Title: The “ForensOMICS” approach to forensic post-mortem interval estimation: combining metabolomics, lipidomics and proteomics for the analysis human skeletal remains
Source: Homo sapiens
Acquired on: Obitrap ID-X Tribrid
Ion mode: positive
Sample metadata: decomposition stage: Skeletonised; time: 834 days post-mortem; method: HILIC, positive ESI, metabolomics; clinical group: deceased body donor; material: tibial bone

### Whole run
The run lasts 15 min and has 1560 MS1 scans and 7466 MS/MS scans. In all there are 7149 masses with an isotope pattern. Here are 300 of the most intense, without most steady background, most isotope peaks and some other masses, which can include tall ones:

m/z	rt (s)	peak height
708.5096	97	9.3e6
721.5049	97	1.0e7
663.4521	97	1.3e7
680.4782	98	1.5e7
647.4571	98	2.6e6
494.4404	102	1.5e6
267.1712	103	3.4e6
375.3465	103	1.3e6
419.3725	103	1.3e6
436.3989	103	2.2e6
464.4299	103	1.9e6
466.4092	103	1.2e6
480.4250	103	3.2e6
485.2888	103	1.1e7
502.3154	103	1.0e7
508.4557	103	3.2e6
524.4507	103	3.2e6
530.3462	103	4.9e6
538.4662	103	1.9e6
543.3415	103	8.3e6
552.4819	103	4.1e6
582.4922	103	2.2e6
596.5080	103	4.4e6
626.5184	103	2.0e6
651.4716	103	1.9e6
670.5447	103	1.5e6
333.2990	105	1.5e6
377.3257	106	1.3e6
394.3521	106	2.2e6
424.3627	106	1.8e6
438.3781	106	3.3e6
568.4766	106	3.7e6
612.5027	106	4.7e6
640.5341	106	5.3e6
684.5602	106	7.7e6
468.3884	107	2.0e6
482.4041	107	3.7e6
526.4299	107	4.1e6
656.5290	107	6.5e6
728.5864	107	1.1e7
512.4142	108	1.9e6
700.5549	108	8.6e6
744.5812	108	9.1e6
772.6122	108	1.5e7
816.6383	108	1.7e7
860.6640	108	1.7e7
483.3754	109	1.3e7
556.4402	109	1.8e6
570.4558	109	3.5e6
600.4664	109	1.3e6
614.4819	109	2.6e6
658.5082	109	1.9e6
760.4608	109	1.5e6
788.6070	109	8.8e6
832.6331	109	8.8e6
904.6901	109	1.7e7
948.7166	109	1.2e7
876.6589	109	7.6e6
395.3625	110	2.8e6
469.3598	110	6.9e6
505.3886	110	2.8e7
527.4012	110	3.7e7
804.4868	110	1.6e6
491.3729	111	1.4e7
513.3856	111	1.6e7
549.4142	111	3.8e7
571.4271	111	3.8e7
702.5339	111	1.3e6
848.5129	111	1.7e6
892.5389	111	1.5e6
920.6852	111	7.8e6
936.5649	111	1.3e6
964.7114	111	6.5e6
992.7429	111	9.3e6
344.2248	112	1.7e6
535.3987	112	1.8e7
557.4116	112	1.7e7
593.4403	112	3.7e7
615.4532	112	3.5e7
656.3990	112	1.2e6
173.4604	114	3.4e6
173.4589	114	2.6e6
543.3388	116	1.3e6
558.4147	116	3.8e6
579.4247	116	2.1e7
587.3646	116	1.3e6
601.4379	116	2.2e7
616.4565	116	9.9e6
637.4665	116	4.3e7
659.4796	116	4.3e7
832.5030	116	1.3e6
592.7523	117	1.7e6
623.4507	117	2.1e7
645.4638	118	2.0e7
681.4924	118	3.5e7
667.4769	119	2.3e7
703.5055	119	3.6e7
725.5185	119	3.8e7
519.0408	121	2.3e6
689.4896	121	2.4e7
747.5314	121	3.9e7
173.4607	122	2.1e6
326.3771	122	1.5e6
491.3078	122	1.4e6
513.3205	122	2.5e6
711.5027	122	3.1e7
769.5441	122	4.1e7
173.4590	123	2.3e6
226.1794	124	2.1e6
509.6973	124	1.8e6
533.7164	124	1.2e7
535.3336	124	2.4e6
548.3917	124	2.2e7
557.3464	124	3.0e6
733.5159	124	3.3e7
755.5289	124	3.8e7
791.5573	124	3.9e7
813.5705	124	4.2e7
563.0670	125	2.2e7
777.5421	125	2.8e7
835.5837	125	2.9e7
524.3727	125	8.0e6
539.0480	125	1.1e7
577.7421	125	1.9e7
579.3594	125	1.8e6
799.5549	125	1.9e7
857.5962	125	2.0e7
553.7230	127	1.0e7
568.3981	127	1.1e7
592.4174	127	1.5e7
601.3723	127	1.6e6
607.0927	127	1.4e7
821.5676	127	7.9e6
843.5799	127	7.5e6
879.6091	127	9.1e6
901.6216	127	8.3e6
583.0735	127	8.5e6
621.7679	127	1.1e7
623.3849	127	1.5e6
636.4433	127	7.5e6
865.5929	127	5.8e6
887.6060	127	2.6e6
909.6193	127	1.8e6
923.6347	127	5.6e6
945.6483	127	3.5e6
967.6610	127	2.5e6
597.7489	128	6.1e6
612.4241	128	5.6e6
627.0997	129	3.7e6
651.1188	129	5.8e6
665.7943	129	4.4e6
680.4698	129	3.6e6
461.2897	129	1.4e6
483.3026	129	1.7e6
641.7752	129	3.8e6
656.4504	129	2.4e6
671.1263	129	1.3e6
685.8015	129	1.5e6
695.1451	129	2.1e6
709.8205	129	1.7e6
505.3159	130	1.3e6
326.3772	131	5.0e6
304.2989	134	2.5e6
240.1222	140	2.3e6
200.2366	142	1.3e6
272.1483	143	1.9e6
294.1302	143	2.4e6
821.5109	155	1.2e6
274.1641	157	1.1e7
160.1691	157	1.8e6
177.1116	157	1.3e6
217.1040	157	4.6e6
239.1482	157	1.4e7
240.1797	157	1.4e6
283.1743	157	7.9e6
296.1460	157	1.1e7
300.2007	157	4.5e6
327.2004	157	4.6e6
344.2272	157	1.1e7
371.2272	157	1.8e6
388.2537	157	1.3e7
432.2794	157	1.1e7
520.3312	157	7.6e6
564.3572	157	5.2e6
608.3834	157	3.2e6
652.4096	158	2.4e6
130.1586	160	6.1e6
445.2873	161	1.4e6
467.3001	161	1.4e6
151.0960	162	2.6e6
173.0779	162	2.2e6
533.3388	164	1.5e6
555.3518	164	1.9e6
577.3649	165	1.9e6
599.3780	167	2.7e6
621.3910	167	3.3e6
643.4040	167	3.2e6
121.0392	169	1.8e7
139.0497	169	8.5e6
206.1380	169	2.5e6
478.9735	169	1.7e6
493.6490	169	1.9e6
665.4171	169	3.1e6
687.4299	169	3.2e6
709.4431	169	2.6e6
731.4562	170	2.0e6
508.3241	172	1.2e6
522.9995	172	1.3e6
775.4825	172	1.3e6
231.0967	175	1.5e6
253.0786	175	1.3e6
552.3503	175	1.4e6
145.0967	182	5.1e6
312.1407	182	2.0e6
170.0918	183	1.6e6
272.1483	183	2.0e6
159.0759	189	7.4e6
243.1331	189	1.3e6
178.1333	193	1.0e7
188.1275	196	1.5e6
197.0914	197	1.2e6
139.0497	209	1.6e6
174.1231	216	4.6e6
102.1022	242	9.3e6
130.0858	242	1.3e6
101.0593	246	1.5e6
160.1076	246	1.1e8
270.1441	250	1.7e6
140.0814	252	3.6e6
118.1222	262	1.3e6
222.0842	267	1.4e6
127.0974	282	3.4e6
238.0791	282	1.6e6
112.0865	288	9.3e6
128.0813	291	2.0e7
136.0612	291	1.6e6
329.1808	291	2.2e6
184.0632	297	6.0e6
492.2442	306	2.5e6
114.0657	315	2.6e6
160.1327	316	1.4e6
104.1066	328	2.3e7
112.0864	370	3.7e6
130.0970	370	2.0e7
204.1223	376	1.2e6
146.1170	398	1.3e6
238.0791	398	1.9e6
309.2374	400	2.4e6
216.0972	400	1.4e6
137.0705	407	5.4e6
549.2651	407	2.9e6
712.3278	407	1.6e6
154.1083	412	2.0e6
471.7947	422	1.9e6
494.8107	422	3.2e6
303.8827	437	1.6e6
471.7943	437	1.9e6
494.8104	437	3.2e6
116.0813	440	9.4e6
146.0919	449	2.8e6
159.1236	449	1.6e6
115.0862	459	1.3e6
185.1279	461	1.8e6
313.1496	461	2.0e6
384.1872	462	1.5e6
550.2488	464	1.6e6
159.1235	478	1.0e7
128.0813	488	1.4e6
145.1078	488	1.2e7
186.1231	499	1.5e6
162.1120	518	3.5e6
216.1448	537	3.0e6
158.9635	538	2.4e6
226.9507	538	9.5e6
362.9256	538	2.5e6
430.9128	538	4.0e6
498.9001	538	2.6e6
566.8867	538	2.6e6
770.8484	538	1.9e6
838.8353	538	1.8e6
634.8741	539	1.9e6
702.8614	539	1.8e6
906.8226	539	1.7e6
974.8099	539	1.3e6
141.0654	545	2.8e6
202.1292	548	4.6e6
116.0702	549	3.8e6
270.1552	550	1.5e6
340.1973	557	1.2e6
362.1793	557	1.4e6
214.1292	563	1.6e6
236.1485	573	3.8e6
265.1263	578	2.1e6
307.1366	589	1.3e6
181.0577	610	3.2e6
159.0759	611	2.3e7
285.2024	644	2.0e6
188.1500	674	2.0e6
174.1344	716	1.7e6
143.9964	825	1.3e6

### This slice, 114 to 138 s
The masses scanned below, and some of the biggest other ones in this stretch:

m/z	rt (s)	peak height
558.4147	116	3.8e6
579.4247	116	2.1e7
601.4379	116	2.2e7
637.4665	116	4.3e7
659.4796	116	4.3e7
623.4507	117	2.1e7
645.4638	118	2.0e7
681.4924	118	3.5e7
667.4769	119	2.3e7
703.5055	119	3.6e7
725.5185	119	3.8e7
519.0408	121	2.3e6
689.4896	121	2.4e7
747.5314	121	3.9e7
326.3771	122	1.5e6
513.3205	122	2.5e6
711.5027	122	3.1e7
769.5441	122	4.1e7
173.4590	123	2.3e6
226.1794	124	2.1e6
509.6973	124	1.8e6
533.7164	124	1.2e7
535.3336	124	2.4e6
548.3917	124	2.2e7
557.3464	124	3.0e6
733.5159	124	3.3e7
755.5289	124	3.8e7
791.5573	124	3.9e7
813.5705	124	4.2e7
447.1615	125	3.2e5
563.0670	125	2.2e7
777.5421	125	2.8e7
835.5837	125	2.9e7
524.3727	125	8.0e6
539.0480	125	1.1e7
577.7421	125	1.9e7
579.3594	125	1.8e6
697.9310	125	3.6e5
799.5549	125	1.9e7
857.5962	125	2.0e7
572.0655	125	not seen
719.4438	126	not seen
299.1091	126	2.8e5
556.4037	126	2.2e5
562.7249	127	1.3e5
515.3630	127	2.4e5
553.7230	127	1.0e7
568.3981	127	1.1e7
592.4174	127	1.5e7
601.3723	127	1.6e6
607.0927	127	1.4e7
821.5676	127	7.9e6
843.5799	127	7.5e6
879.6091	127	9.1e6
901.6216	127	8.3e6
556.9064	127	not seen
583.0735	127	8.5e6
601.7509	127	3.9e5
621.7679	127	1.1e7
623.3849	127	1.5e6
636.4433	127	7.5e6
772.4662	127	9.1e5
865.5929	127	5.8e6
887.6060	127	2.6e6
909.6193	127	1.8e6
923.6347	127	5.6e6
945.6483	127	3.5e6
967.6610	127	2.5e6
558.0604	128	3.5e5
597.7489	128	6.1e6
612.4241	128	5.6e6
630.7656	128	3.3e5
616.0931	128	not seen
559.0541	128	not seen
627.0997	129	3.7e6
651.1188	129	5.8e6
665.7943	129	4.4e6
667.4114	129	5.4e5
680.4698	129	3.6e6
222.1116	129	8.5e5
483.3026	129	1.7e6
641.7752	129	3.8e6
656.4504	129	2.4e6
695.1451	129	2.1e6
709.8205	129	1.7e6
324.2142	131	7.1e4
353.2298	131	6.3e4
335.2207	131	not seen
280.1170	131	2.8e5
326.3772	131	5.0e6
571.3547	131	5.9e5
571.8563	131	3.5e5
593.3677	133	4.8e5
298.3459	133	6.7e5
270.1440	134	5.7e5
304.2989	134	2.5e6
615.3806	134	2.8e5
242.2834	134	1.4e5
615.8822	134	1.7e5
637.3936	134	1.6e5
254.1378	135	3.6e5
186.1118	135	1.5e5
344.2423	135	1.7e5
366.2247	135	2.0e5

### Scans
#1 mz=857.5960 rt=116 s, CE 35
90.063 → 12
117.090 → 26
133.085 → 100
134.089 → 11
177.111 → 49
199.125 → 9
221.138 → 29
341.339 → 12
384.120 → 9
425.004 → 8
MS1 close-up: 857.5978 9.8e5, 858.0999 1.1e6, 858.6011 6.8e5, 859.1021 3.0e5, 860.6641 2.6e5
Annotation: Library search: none. No confident formula. The spectrum may be mixed.

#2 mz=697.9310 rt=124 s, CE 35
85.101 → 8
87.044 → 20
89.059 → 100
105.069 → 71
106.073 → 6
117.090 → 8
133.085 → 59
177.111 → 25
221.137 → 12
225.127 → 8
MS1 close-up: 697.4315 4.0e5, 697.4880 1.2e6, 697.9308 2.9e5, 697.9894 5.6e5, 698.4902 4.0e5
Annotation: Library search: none. No confident formula. The spectrum may be mixed.

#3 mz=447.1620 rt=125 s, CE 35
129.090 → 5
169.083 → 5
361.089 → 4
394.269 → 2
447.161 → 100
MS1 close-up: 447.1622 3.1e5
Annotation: Tentative composition C21H28NaO9+. A better scan would help confirm this.
Peaks: 129.090 C7H13O2+; 169.083 C7H14NaO3+; 447.161 C21H28NaO9+ (precursor)

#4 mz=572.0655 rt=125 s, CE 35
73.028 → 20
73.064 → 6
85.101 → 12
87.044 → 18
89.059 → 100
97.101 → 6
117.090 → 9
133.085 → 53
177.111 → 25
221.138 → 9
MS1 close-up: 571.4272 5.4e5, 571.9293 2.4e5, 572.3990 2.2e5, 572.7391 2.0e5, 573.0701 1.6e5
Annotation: Reads as multiply charged ion. This ion alone may not settle the call.

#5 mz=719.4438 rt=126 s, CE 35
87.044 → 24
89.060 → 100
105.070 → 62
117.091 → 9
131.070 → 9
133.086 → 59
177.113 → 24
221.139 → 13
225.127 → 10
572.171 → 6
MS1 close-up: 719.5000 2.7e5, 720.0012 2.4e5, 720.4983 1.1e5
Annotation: Reads as multiply charged ion. This ion alone may not settle the call.

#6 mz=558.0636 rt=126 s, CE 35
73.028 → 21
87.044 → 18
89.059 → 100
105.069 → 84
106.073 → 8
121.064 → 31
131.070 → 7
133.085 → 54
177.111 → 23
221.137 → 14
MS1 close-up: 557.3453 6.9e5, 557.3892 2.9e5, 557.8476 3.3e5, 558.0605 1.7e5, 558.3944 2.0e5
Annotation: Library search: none. No confident formula. The spectrum may be mixed.

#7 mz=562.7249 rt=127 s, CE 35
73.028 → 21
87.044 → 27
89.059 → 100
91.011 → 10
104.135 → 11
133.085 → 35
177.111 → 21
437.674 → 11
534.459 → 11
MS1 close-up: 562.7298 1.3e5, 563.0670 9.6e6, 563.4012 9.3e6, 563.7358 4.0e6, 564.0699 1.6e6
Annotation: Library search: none. No confident formula. The spectrum may be mixed.

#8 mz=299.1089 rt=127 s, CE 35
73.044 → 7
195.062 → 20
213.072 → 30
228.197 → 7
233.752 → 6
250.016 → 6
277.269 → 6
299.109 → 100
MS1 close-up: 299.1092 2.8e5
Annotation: Tentative composition C12H20NaO7+.
Peaks: 195.062 C8H12NaO4+; 213.072 C8H14NaO5+; 299.109 C12H20NaO7+ (precursor)
Possible structures for C12H20O7 [M+Na]+ (probability): 3R-[3R-(3R-Hydroxybutyryloxy)-butyryloxy)buteric acid, CC(O)CC(=O)OC(C)CC(=O)OC(C)CC(=O)O 0.11; none of these 0.89

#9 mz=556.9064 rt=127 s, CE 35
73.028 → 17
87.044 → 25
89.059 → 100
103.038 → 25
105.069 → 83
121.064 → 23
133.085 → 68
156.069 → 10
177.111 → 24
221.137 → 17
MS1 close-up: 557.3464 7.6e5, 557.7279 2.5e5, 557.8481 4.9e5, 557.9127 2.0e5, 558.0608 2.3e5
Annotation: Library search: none. No confident formula.

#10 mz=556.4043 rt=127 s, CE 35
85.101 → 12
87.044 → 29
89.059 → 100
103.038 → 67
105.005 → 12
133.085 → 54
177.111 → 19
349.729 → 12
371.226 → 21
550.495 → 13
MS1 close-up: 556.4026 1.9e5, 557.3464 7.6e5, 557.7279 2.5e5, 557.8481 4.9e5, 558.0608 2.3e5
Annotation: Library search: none. No confident formula.

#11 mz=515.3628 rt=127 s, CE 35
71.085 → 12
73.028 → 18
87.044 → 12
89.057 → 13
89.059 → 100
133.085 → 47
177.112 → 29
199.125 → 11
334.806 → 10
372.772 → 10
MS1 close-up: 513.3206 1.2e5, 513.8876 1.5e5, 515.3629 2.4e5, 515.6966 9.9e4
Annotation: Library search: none. No confident formula.

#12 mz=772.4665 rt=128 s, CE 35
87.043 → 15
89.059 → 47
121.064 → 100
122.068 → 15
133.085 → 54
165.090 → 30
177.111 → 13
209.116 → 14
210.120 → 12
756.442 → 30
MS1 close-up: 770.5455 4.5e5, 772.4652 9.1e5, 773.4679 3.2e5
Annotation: Likely OCCOCCOCCOCCOCCOCCOCCOCCOCCOCCOCCOCCOCCOCCOCCOc1ccccc1 (C36H66O16, [M+NH4]+). Likely class: Phenol ethers.
Peaks: 87.043 C4H7O2+; 89.059 C4H9O2+ (piece *CCOCCO); 121.064 C8H9O+ (piece *CCOc1ccccc1); 133.085 C6H13O3+ (piece *CCOCCOCCO); 165.090 C10H13O2+ (piece *CCOCCOc1ccccc1); 177.111 C8H17O4+ (piece *CCOCCOCCOCCO); 209.116 C12H17O3+ (piece *CCOCCOCCOc1ccccc1)
Possible structures for C36H66O16 [M+NH4]+ (probability): OCCOCCOCCOCCOCCOCCOCCOCCOCCOCCOCCOCCOCCOCCOCCOc1ccccc1 0.71; none of these 0.29

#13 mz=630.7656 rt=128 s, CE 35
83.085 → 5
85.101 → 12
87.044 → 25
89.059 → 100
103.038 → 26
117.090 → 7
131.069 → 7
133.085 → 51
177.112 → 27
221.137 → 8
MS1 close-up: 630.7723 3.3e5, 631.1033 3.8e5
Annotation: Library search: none. No confident formula.

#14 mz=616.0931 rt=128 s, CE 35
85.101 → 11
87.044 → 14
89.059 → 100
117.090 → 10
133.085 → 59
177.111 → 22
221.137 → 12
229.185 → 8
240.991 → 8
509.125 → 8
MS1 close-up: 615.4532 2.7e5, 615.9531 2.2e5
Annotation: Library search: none. No confident formula.

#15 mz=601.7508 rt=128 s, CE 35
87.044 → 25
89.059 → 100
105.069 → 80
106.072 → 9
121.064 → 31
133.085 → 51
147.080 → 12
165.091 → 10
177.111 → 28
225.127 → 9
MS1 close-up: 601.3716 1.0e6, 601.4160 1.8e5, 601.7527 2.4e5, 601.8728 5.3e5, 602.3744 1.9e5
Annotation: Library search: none. No confident formula. The spectrum may be mixed.

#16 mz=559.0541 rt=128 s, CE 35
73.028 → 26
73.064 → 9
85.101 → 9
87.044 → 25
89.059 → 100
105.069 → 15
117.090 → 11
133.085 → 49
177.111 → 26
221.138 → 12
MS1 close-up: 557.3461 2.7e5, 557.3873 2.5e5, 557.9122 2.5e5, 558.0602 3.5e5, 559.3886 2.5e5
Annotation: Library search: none. Tentative formulas, best first: C25H21O11P2+ 0.13.

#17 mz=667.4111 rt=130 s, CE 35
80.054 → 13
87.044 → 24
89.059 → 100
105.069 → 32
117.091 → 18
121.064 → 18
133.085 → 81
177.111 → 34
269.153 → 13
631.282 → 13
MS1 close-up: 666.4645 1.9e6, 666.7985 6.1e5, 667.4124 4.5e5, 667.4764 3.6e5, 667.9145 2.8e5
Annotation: Reads as multiply charged ion. This ion alone may not settle the call. The spectrum may be mixed.

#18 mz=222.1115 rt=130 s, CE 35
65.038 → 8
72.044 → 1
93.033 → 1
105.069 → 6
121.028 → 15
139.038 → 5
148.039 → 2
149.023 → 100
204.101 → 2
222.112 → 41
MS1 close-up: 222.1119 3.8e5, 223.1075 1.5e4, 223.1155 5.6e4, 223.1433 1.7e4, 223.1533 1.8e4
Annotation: Composition C12H16NO3+; not identified further.
Peaks: 65.038 C5H5+; 105.069 C8H9+; 121.028 C7H5O2+; 139.038 C7H7O3+; 149.023 C8H5O3+; 222.112 C12H16NO3+ (precursor)

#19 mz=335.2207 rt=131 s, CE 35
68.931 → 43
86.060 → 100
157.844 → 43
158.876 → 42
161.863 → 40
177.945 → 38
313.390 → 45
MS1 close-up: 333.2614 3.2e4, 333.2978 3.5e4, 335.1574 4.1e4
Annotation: Composition C20H31O4+; not identified further. A better scan would help confirm this. Much of the strong signal is not assigned to this ion.

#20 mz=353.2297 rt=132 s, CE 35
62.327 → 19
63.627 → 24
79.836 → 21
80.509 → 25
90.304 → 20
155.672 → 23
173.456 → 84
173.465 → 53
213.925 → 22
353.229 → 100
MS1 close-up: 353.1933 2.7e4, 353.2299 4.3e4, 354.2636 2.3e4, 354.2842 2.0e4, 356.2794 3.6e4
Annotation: Tentative composition C18H34NaO5+. A better scan would help confirm this. Much of the strong signal is not assigned to this ion.

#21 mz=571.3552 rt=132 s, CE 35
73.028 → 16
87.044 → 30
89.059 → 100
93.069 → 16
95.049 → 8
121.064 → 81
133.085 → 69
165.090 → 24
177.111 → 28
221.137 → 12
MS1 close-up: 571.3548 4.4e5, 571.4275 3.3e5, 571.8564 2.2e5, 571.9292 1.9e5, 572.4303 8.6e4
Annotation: Reads as multiply charged ion. This ion alone may not settle the call. The spectrum may be mixed.

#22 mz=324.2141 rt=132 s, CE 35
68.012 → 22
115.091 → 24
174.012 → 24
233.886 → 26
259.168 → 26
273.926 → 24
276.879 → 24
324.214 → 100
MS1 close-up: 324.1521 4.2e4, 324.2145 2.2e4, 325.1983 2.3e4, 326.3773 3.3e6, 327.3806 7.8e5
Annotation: Tentative composition C16H31NNaO4+. A better scan would help confirm this. The spectrum may be mixed.

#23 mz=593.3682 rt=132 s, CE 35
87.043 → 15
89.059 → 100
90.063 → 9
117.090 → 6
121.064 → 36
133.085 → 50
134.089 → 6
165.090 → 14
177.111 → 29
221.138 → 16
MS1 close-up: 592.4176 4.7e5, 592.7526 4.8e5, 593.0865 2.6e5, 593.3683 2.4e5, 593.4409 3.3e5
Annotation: Reads as multiply charged ion. This ion alone may not settle the call. The spectrum may be mixed.

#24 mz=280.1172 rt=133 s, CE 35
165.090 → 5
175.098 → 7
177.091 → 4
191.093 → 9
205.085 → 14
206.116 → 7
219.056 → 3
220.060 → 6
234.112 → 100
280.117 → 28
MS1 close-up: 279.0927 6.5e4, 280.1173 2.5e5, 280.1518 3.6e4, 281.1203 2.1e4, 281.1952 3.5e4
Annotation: C14H18NO5+; most likely C14H17NO5 as [M+H]+. No structure assigned.
Peaks: 165.090 C10H13O2+; 177.091 C11H13O2+; 205.085 C12H13O3+; 206.116 C12H16NO2+; 220.060 C11H10NO4+; 234.112 C13H16NO3+; 280.117 C14H18NO5+ (precursor)
Possible structures for C14H17NO5 [M+H]+ (probability): COc1cc2c(cc1OC)CC(=O)N(CC(=O)O)CC2 (in silico) 0.10; COc1cc2c(cc1OC)C1(O)COCC(=O)N1CC2 0.04; none of these 0.86

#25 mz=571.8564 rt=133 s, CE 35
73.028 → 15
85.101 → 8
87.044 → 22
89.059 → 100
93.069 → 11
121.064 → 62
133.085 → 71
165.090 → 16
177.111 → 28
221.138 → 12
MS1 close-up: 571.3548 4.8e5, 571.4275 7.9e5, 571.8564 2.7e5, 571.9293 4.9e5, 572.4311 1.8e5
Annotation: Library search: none. No confident formula. The spectrum may be mixed.

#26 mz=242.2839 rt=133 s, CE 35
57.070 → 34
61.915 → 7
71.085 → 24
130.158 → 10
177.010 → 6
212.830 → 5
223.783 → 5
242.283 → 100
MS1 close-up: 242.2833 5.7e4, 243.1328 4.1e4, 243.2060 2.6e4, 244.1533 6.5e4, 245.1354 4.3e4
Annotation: Composition C16H36N+; not identified further. Likely class: Organonitrogen compounds.
Peaks: 57.070 C4H9+; 71.085 C5H11+; 130.158 C8H20N+; 242.283 C16H36N+ (precursor)

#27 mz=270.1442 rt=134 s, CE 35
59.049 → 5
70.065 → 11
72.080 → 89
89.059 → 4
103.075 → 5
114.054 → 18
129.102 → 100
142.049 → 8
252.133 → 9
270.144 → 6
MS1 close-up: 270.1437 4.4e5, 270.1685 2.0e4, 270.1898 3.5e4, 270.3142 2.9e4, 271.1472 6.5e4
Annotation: C12H20N3O4+; most likely C12H19N3O4 as [M+H]+. No structure assigned.
Peaks: 59.049 C3H7O+; 70.065 C4H8N+; 72.080 C4H10N+; 89.059 C4H9O2+; 103.075 C5H11O2+; 114.054 C5H8NO2+; 129.102 C6H13N2O+; 142.049 C6H8NO3+; 252.133 C12H18N3O3+; 270.144 C12H20N3O4+ (precursor)

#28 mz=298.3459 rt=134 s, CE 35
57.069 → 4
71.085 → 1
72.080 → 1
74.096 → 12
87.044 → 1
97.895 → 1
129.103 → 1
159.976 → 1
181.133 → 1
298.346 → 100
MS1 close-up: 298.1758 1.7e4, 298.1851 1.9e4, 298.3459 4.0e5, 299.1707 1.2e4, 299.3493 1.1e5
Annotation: Composition C20H44N+; not identified further. Likely class: Organonitrogen compounds.
Peaks: 57.069 C4H9+; 71.085 C5H11+; 72.080 C4H10N+; 74.096 C4H12N+; 298.346 C20H44N+ (precursor)

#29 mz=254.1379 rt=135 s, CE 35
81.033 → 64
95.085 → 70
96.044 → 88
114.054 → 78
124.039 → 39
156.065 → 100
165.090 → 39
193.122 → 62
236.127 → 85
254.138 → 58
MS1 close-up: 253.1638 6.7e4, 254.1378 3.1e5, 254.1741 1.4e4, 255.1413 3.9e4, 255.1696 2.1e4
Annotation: Composition C13H20NO4+; not identified further.
Peaks: 81.033 C5H5O+; 95.085 C7H11+; 96.044 C5H6NO+; 114.054 C5H8NO2+; 124.039 C6H6NO2+; 156.065 C7H10NO3+; 165.090 C10H13O2+; 193.122 C12H17O2+; 236.127 C13H18NO3+; 254.138 C13H20NO4+ (precursor)

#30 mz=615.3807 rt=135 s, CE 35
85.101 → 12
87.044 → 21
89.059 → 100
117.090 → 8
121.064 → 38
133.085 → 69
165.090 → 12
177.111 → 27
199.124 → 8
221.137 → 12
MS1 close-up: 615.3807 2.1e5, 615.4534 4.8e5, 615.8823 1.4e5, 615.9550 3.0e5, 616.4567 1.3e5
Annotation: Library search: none. No confident formula. The spectrum may be mixed.

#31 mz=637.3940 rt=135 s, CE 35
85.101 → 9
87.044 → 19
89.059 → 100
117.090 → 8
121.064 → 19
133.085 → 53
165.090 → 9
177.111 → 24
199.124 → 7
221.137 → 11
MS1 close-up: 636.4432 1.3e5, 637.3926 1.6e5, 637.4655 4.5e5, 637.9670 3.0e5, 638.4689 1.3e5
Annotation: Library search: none. No confident formula. The spectrum may be mixed.

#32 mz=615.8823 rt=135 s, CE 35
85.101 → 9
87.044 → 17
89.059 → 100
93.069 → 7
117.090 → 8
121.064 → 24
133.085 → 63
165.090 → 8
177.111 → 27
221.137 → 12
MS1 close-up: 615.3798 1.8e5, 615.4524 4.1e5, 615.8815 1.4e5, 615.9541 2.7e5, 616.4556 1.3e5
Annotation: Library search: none. No confident formula. The spectrum may be mixed.

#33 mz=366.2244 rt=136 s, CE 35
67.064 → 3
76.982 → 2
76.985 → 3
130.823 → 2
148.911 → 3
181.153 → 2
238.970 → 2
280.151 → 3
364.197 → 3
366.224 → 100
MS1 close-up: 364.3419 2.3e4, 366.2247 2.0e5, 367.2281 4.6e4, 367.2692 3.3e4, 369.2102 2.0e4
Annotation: Composition C18H33NNaO5+; not identified further. This ion alone may not settle the call.

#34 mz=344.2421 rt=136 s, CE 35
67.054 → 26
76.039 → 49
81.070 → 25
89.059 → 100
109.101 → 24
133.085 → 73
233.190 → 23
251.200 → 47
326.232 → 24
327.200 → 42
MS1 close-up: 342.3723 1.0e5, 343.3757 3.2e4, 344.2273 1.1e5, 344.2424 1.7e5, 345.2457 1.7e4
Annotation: C18H34NO5+; most likely C18H33NO5 as [M+H]+. No structure assigned.
Peaks: 67.054 C5H7+; 76.039 C2H6NO2+; 81.070 C6H9+; 109.101 C8H13+; 233.190 C16H25O+; 251.200 C16H27O2+; 326.232 C18H32NO4+
Possible structures for C18H33NO5 [M+H]+ (probability): O=C(O)CNC(=O)CCCCCCCCC(=O)CCCCCCO (in silico) 0.18; none of these 0.82

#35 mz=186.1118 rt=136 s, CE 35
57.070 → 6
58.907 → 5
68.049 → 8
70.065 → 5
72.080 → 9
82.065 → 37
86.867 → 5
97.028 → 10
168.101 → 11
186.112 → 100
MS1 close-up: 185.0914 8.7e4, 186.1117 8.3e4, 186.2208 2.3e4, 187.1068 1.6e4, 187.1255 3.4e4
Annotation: Composition C9H16NO3+; not identified further.
Peaks: 57.070 C4H9+; 68.049 C4H6N+; 70.065 C4H8N+; 72.080 C4H10N+; 82.065 C5H8N+; 97.028 C5H5O2+; 168.101 C9H14NO2+; 186.112 C9H16NO3+ (precursor)

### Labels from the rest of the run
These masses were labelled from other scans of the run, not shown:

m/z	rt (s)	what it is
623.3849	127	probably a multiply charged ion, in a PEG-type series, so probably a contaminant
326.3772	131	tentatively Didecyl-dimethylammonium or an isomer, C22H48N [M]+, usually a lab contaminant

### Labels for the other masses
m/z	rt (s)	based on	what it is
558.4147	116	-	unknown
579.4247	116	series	probably an ethoxylated polymer, one of a series with steps of C2H4O
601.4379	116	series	probably an ethoxylated polymer, one of a series with steps of C2H4O
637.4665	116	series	probably an ethoxylated polymer, one of a series with steps of C2H4O
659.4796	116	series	probably an ethoxylated polymer, one of a series with steps of C2H4O
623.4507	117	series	probably an ethoxylated polymer, one of a series with steps of C2H4O
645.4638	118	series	probably an ethoxylated polymer, one of a series with steps of C2H4O
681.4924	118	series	probably an ethoxylated polymer, one of a series with steps of C2H4O
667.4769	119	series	probably an ethoxylated polymer, one of a series with steps of C2H4O
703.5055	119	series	probably an ethoxylated polymer, one of a series with steps of C2H4O
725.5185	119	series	probably an ethoxylated polymer, one of a series with steps of C2H4O
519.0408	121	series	probably an ethoxylated polymer, one of a series with steps of C2H4O
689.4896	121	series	probably an ethoxylated polymer, one of a series with steps of C2H4O
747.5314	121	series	probably an ethoxylated polymer, one of a series with steps of C2H4O
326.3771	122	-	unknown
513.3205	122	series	probably an ethoxylated polymer, one of a series with steps of C2H4O
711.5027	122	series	probably an ethoxylated polymer, one of a series with steps of C2H4O
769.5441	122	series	probably an ethoxylated polymer, one of a series with steps of C2H4O
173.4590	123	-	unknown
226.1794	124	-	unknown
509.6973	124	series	probably an ethoxylated polymer, one of a series with steps of C2H4O
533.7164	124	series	probably an ethoxylated polymer, one of a series with steps of C2H4O
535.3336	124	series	probably an ethoxylated polymer, one of a series with steps of C2H4O
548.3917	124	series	probably an ethoxylated polymer, one of a series with steps of C2H4O
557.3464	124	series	probably an ethoxylated polymer, one of a series with steps of C2H4O
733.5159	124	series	probably an ethoxylated polymer, one of a series with steps of C2H4O
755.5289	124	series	probably an ethoxylated polymer, one of a series with steps of C2H4O
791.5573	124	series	probably an ethoxylated polymer, one of a series with steps of C2H4O
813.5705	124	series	probably an ethoxylated polymer, one of a series with steps of C2H4O
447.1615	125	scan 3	tentatively C21H28NaO9+
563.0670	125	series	probably an ethoxylated polymer, one of a series with steps of C2H4O
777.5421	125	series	probably an ethoxylated polymer, one of a series with steps of C2H4O
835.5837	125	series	probably an ethoxylated polymer, one of a series with steps of C2H4O
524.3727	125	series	probably an ethoxylated polymer, one of a series with steps of C2H4O
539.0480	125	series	probably an ethoxylated polymer, one of a series with steps of C2H4O
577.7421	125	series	probably an ethoxylated polymer, one of a series with steps of C2H4O
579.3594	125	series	probably an ethoxylated polymer, one of a series with steps of C2H4O
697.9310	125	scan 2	unknown
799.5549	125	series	probably an ethoxylated polymer, one of a series with steps of C2H4O
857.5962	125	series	probably an ethoxylated polymer, one of a series with steps of C2H4O
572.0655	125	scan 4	probably a multiply charged ion (not in the survey scan, so doubtful)
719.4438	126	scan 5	probably a multiply charged ion (not in the survey scan, so doubtful)
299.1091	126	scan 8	tentatively C12H20NaO7+
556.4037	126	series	probably an ethoxylated polymer, one of a series with steps of C2H4O
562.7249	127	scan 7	unknown
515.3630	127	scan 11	unknown
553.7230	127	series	probably an ethoxylated polymer, one of a series with steps of C2H4O
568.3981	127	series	probably an ethoxylated polymer, one of a series with steps of C2H4O
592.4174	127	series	probably an ethoxylated polymer, one of a series with steps of C2H4O
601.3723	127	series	probably an ethoxylated polymer, one of a series with steps of C2H4O
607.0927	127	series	probably an ethoxylated polymer, one of a series with steps of C2H4O
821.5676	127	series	probably an ethoxylated polymer, one of a series with steps of C2H4O
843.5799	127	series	probably an ethoxylated polymer, one of a series with steps of C2H4O
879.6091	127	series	probably an ethoxylated polymer, one of a series with steps of C2H4O
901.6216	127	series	probably an ethoxylated polymer, one of a series with steps of C2H4O
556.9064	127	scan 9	unknown
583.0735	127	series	probably an ethoxylated polymer, one of a series with steps of C2H4O
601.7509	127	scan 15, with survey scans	probably an isotope peak of 601.4153
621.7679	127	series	probably an ethoxylated polymer, one of a series with steps of C2H4O
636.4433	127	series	probably an ethoxylated polymer, one of a series with steps of C2H4O
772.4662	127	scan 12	likely OCCOCCOCCOCCOCCOCCOCCOCCOCCOCCOCCOCCOCCOCCOCCOc1ccccc1, C36H66O16 [M+NH4]+, usually a lab contaminant
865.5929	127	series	probably an ethoxylated polymer, one of a series with steps of C2H4O
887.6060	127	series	probably an ethoxylated polymer, one of a series with steps of C2H4O
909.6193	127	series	probably an ethoxylated polymer, one of a series with steps of C2H4O
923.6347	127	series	probably an ethoxylated polymer, one of a series with steps of C2H4O
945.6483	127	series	probably an ethoxylated polymer, one of a series with steps of C2H4O
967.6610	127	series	probably an ethoxylated polymer, one of a series with steps of C2H4O
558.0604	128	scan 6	unknown
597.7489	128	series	probably an ethoxylated polymer, one of a series with steps of C2H4O
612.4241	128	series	probably an ethoxylated polymer, one of a series with steps of C2H4O
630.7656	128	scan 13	unknown
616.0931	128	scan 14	unknown
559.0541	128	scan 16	unknown
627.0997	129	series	probably an ethoxylated polymer, one of a series with steps of C2H4O
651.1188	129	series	probably an ethoxylated polymer, one of a series with steps of C2H4O
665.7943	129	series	probably an ethoxylated polymer, one of a series with steps of C2H4O
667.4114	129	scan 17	probably a multiply charged ion, in a PEG-type series, so probably a contaminant
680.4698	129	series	probably an ethoxylated polymer, one of a series with steps of C2H4O
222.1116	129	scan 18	C12H16NO3+
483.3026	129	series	probably an ethoxylated polymer, one of a series with steps of C2H4O
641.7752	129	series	probably an ethoxylated polymer, one of a series with steps of C2H4O
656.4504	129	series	probably an ethoxylated polymer, one of a series with steps of C2H4O
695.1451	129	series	probably an ethoxylated polymer, one of a series with steps of C2H4O
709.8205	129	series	probably an ethoxylated polymer, one of a series with steps of C2H4O
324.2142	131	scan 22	tentatively C16H31NNaO4+ (the spectrum may be mixed)
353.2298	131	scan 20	tentatively C18H34NaO5+ (the spectrum may be mixed)
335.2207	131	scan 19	probably C20H31O4+ (the spectrum may be mixed) (not in the survey scan, so doubtful)
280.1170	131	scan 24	probably C14H17NO5 [M+H]+
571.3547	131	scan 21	probably a multiply charged ion, in a PEG-type series, so probably a contaminant
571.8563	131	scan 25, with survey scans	probably an isotope peak of 571.3547
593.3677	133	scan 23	probably a multiply charged ion, in a PEG-type series, so probably a contaminant
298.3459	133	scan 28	C20H44N+
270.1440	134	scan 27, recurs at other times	probably C12H19N3O4 [M+H]+ (perhaps background, or a peak's tail)
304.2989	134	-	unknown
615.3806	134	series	probably an ethoxylated polymer, one of a series with steps of C2H4O
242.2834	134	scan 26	C16H36N+
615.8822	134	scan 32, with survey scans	probably an isotope peak of 615.3806
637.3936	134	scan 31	unknown
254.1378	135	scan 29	C13H20NO4+
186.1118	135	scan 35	C9H16NO3+
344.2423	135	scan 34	probably C18H33NO5 [M+H]+
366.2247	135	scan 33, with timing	probably [M+Na]+ of the molecule that gives 344.2423 (C18H33NO5)

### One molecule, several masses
- At 135 s, 2 masses probably come from one molecule, C18H33NO5: 344.2423 [M+H]+ and 366.2247 [M+Na]+.